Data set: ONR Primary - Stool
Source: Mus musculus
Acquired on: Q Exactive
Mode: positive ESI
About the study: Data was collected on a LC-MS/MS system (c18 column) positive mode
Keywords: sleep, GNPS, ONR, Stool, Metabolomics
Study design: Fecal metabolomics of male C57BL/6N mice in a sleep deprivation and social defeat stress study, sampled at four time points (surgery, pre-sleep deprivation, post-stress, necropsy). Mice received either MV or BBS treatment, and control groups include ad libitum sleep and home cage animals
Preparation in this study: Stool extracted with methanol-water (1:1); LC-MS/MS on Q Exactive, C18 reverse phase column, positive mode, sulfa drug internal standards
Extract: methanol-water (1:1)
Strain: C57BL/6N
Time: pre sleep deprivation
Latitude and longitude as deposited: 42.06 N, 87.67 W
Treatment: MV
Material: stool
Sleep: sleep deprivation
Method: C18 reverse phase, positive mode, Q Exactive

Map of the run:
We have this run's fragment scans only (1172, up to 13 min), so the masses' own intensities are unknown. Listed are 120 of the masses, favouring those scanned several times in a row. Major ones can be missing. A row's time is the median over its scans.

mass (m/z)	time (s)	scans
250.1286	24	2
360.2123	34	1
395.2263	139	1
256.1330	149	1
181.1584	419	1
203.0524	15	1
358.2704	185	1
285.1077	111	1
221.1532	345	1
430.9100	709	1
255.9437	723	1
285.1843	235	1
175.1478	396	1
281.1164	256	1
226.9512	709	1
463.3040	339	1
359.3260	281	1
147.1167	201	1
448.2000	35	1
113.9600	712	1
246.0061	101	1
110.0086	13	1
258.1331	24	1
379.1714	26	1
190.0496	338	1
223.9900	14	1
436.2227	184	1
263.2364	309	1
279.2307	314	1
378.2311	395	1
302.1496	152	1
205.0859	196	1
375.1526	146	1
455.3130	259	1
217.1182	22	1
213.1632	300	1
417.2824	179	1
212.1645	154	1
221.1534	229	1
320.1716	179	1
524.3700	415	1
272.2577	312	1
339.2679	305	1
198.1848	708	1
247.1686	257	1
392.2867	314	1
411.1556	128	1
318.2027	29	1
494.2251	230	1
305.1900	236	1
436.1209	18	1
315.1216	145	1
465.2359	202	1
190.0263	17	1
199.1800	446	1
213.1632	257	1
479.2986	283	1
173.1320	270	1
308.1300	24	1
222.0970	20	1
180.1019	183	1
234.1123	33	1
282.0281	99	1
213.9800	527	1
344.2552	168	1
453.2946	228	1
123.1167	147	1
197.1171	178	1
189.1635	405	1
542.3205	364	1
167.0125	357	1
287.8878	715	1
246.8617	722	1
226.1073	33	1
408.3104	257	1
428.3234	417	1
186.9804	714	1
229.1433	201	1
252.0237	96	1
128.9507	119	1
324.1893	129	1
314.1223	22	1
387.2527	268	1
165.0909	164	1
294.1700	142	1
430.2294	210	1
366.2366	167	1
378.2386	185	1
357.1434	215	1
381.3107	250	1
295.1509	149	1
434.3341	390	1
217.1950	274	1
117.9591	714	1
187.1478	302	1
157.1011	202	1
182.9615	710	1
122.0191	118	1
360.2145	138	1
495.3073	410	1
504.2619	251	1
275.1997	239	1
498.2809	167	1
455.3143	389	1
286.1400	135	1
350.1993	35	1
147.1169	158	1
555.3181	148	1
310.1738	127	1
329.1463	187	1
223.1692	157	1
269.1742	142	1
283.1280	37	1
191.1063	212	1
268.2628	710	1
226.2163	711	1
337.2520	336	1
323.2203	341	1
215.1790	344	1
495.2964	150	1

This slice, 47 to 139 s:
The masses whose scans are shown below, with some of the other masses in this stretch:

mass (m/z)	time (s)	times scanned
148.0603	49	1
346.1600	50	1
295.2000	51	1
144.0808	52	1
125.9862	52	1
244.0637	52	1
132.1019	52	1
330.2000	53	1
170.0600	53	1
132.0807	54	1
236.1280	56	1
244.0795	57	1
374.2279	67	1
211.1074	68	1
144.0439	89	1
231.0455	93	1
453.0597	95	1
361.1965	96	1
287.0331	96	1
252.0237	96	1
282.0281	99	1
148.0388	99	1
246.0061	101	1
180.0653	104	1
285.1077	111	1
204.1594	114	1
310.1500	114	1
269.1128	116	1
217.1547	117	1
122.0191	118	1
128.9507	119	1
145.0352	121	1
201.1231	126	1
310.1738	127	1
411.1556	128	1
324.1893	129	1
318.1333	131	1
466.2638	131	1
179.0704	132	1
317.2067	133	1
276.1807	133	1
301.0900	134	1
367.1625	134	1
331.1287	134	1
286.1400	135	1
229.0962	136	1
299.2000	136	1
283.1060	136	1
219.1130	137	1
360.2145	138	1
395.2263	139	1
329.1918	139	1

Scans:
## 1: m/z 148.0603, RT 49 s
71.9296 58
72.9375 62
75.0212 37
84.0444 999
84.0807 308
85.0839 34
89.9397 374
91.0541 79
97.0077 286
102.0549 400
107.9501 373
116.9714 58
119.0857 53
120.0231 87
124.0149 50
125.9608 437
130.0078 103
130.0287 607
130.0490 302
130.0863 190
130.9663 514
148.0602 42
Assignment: [M+H]+ of C5H9NO4, probably glutamic acid, NC(CCC(=O)O)C(=O)O.

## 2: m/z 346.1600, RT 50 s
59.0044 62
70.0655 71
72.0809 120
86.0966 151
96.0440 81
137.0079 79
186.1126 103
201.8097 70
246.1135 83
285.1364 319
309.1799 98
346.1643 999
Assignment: Small ions: 86.0966 C5H12N+, 72.0809 C4H10N+, 70.0655 C4H8N+. Formula: undetermined. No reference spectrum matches.

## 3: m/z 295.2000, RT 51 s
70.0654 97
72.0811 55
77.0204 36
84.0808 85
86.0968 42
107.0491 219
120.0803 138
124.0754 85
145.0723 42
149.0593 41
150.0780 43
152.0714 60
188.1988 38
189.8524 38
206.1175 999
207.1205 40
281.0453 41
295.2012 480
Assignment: Ion C16H27N2O3+, likely [M+H]+ of C16H26N2O3; structure open.
Fragment ions:
70.0654 C4H8N+
72.0811 C4H10N+
84.0808 C5H10N+
86.0968 C5H12N+
107.0491 C7H7O+
120.0803 C8H10N+
124.0754 C7H10NO+
149.0593 C9H9O2+
152.0714 C8H10NO2+
206.1175 C12H16NO2+
295.2012 C16H27N2O3+ (precursor)

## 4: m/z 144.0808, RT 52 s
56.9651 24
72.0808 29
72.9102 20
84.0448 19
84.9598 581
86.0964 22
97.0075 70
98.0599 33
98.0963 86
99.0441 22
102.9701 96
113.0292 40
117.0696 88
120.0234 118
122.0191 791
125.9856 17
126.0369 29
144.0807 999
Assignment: Mass differences fit HCN to 117.0696. Small ions: 117.0696 C9H9+. Formula: undetermined. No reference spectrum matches.

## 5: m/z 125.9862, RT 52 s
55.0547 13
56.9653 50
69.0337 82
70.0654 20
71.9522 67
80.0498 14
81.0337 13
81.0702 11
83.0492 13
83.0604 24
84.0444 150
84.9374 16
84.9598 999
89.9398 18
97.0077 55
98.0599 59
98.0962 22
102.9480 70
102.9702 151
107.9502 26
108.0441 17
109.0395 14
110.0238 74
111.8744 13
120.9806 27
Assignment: Probably not a sample metabolite as such: calcium adduct ion, CaC3H4NO2+.

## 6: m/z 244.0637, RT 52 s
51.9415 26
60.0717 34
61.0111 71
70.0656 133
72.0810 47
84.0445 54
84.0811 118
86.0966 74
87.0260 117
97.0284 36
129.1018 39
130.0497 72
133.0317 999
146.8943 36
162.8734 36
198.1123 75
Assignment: Ion C10H14NO4S+, likely [M+H]+ of C10H13NO4S; structure open. A better scan would help confirm this.
Fragment ions:
61.0111 C2H5S+
70.0656 C4H8N+
72.0810 C4H10N+
84.0445 C4H6NO+
84.0811 C5H10N+
87.0260 C4H7S+
130.0497 C5H8NO3+
133.0317 C5H9O2S+

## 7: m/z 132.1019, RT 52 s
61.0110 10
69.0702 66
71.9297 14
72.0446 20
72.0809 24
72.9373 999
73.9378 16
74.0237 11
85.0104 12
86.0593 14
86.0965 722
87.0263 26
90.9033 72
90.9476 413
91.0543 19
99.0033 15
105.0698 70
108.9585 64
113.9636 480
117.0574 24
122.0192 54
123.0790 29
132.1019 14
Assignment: Ion C6H14NO2+, likely [M+H]+ of C6H13NO2; structure open. Some main peaks are unassigned, so the spectrum may be mixed.

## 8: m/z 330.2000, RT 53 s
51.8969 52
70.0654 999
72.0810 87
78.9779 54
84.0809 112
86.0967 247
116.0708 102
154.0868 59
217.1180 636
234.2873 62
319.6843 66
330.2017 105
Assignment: Tentatively Ile-Pro-Thr, CCC(C)C(N)C(=O)N1CCCC1C(=O)NC(C(=O)O)C(C)O or a related isomer (C15H27N3O5, [M+H]+). Class: Carboxylic acids and derivatives.
Fragment ions:
70.0654 C4H8N+
72.0810 C4H10N+
84.0809 C5H10N+
86.0967 C5H12N+
116.0708 C5H10NO2+
154.0868 C8H12NO2+
217.1180 C9H17N2O4+
330.2017 C15H28N3O5+ (precursor)

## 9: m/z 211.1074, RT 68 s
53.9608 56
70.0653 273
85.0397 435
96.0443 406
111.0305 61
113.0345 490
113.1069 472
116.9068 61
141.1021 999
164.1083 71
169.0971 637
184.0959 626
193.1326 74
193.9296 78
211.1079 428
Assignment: The ion is C10H15N2O3+.
Fragment ions:
70.0653 C4H8N+
85.0397 C3H5N2O+
96.0443 C5H6NO+
113.0345 C4H5N2O2+
113.1069 C6H13N2+
141.1021 C7H13N2O+
169.0971 C8H13N2O2+
184.0959 C9H14NO3+
211.1079 C10H15N2O3+ (precursor)

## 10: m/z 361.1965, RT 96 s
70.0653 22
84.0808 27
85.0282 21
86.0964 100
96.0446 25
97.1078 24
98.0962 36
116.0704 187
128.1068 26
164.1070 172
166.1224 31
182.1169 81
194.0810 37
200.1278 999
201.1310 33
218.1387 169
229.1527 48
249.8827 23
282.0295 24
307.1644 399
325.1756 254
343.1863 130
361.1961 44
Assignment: Ion C16H29N2O7+, likely [M+H]+ of C16H28N2O7; structure open. Class: Carboxylic acids and derivatives.
Fragment ions:
86.0964 C5H12N+
116.0704 C5H10NO2+
164.1070 C10H14NO+
182.1169 C10H16NO2+
200.1278 C10H18NO3+
218.1387 C10H20NO4+
307.1644 C16H23N2O4+
325.1756 C16H25N2O5+
343.1863 C16H27N2O6+
361.1961 C16H29N2O7+ (precursor)

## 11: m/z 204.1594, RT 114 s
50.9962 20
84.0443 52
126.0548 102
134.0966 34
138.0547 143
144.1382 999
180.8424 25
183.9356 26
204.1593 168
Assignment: Ion C10H22NO3+, likely [M+H]+ of C10H21NO3; structure open.
Candidates for C10H21NO3 [M+H]+, with the chance of each:
3-(6-hydroxyhexylamino)butanoic acid, CC(CC(=O)O)NCCCCCCO, p=0.46
other, p=0.54
Fragment ions:
84.0443 C4H6NO+
144.1382 C8H18NO+
204.1593 C10H22NO3+ (precursor)

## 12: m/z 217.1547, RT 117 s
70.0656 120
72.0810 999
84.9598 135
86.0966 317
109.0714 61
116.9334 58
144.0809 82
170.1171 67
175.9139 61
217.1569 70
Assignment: Ion C10H21N2O3+, likely [M+H]+ of C10H20N2O3; structure open.
Fragment ions:
70.0656 C4H8N+
72.0810 C4H10N+
86.0966 C5H12N+
170.1171 C9H16NO2+
217.1569 C10H21N2O3+ (precursor)

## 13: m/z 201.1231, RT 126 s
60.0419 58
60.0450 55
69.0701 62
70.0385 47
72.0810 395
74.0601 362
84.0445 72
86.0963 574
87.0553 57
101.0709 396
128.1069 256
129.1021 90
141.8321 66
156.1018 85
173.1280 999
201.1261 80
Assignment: The ion is C9H17N2O3+. Class: Carboxylic acids and derivatives.
Fragment ions:
60.0450 C2H6NO+
69.0701 C5H9+
72.0810 C4H10N+
74.0601 C3H8NO+
84.0445 C4H6NO+
86.0963 C5H12N+
87.0553 C3H7N2O+
101.0709 C4H9N2O+
128.1069 C7H14NO+
129.1021 C6H13N2O+
156.1018 C8H14NO2+
173.1280 C8H17N2O2+

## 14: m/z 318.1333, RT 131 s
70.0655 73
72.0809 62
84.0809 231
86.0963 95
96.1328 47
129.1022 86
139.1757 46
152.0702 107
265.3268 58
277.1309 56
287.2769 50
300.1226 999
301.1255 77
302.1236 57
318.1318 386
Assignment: Ion C17H20NO5+, likely [M+H]+ of C17H19NO5; structure open.
Fragment ions:
70.0655 C4H8N+
72.0809 C4H10N+
84.0809 C5H10N+
86.0963 C5H12N+
152.0702 C8H10NO2+
300.1226 C17H18NO4+
318.1318 C17H20NO5+ (precursor)

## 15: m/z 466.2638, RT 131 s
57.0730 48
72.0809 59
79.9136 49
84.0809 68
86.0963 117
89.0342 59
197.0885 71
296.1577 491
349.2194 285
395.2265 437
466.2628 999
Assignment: Ion C20H37N5NaO6+, likely [M+Na]+ of C20H37N5O6; structure open. Another ion of the same compound would help confirm this.
Fragment ions:
72.0809 C4H10N+
84.0809 C5H10N+
86.0963 C5H12N+
89.0342 C2H5N2O2+
296.1577 C12H23N3NaO4+
349.2194 C16H30N4NaO3+
395.2265 C17H32N4NaO5+
466.2628 C20H37N5NaO6+ (precursor)

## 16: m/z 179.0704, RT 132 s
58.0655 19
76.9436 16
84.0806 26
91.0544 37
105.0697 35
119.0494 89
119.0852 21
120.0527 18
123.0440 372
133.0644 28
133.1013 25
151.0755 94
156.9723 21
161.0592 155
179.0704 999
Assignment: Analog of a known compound (O=C1CCc2ccc(O)cc2O1); mass difference +14.0157, +CH2. (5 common, 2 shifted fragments) Formula C10H10O3, [M+H]+. The formula is firmer than the structure.
Fragment ions:
105.0697 C8H9+
119.0494 C8H7O+
123.0440 C7H7O2+
133.0644 C9H9O+
151.0755 C9H11O2+
161.0592 C10H9O2+
179.0704 C10H11O3+ (precursor)

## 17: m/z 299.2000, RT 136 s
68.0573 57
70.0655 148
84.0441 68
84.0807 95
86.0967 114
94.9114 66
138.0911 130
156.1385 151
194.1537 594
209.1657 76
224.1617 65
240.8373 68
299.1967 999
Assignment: Small ions: 86.0967 C5H12N+, 84.0807 C5H10N+, 84.0441 C4H6NO+, 70.0655 C4H8N+. Formula: undetermined. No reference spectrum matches.

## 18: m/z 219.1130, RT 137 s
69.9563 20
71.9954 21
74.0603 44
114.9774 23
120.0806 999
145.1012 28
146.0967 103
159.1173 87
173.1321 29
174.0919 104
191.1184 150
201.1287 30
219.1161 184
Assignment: The ion is C12H15N2O2+. Class: Carboxylic acids and derivatives.
Candidates for C12H14N2O2 [M+H]+, with the chance of each:
Cyclo(L-Phe-Ala), CC1NC(=O)C(Cc2ccccc2)NC1=O, p=0.46
other, p=0.54
Fragment ions:
74.0603 C3H8NO+
120.0806 C8H10N+
146.0967 C10H12N+
174.0919 C11H12NO+
191.1184 C11H15N2O+

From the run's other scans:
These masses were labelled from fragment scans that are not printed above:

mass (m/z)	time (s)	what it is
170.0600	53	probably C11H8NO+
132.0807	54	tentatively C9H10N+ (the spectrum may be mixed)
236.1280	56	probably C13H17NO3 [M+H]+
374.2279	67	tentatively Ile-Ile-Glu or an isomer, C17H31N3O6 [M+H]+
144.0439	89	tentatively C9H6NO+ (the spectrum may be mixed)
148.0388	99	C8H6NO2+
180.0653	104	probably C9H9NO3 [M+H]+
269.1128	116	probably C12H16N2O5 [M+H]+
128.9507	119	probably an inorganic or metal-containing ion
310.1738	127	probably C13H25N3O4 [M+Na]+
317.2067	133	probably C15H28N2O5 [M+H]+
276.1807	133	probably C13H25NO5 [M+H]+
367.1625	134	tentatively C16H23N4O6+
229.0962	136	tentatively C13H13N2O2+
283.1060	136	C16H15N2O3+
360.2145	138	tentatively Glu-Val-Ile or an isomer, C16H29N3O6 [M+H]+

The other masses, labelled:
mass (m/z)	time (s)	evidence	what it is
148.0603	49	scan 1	likely glutamic acid, C5H9NO4 [M+H]+
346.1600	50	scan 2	unknown
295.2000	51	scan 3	probably C16H26N2O3 [M+H]+
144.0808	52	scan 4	unknown
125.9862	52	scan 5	probably a calcium adduct ion
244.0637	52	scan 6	probably C10H13NO4S [M+H]+
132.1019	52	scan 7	probably C6H13NO2 [M+H]+ (the spectrum may be mixed)
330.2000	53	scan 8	tentatively Ile-Pro-Thr or an isomer, C15H27N3O5 [M+H]+
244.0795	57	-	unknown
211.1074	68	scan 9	C10H15N2O3+
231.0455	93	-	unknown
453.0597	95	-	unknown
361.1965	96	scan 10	probably C16H28N2O7 [M+H]+
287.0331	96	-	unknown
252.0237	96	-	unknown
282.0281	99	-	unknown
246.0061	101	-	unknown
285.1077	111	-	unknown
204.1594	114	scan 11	probably C10H21NO3 [M+H]+
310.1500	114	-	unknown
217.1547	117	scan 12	probably C10H20N2O3 [M+H]+
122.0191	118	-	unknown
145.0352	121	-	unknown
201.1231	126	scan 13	C9H17N2O3+
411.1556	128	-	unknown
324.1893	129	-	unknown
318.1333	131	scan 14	probably C17H19NO5 [M+H]+
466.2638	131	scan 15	probably C20H37N5O6 [M+Na]+
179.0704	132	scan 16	probably C10H10O3 [M+H]+
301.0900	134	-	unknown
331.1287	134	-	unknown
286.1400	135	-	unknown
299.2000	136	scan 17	unknown
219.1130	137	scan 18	C12H15N2O2+
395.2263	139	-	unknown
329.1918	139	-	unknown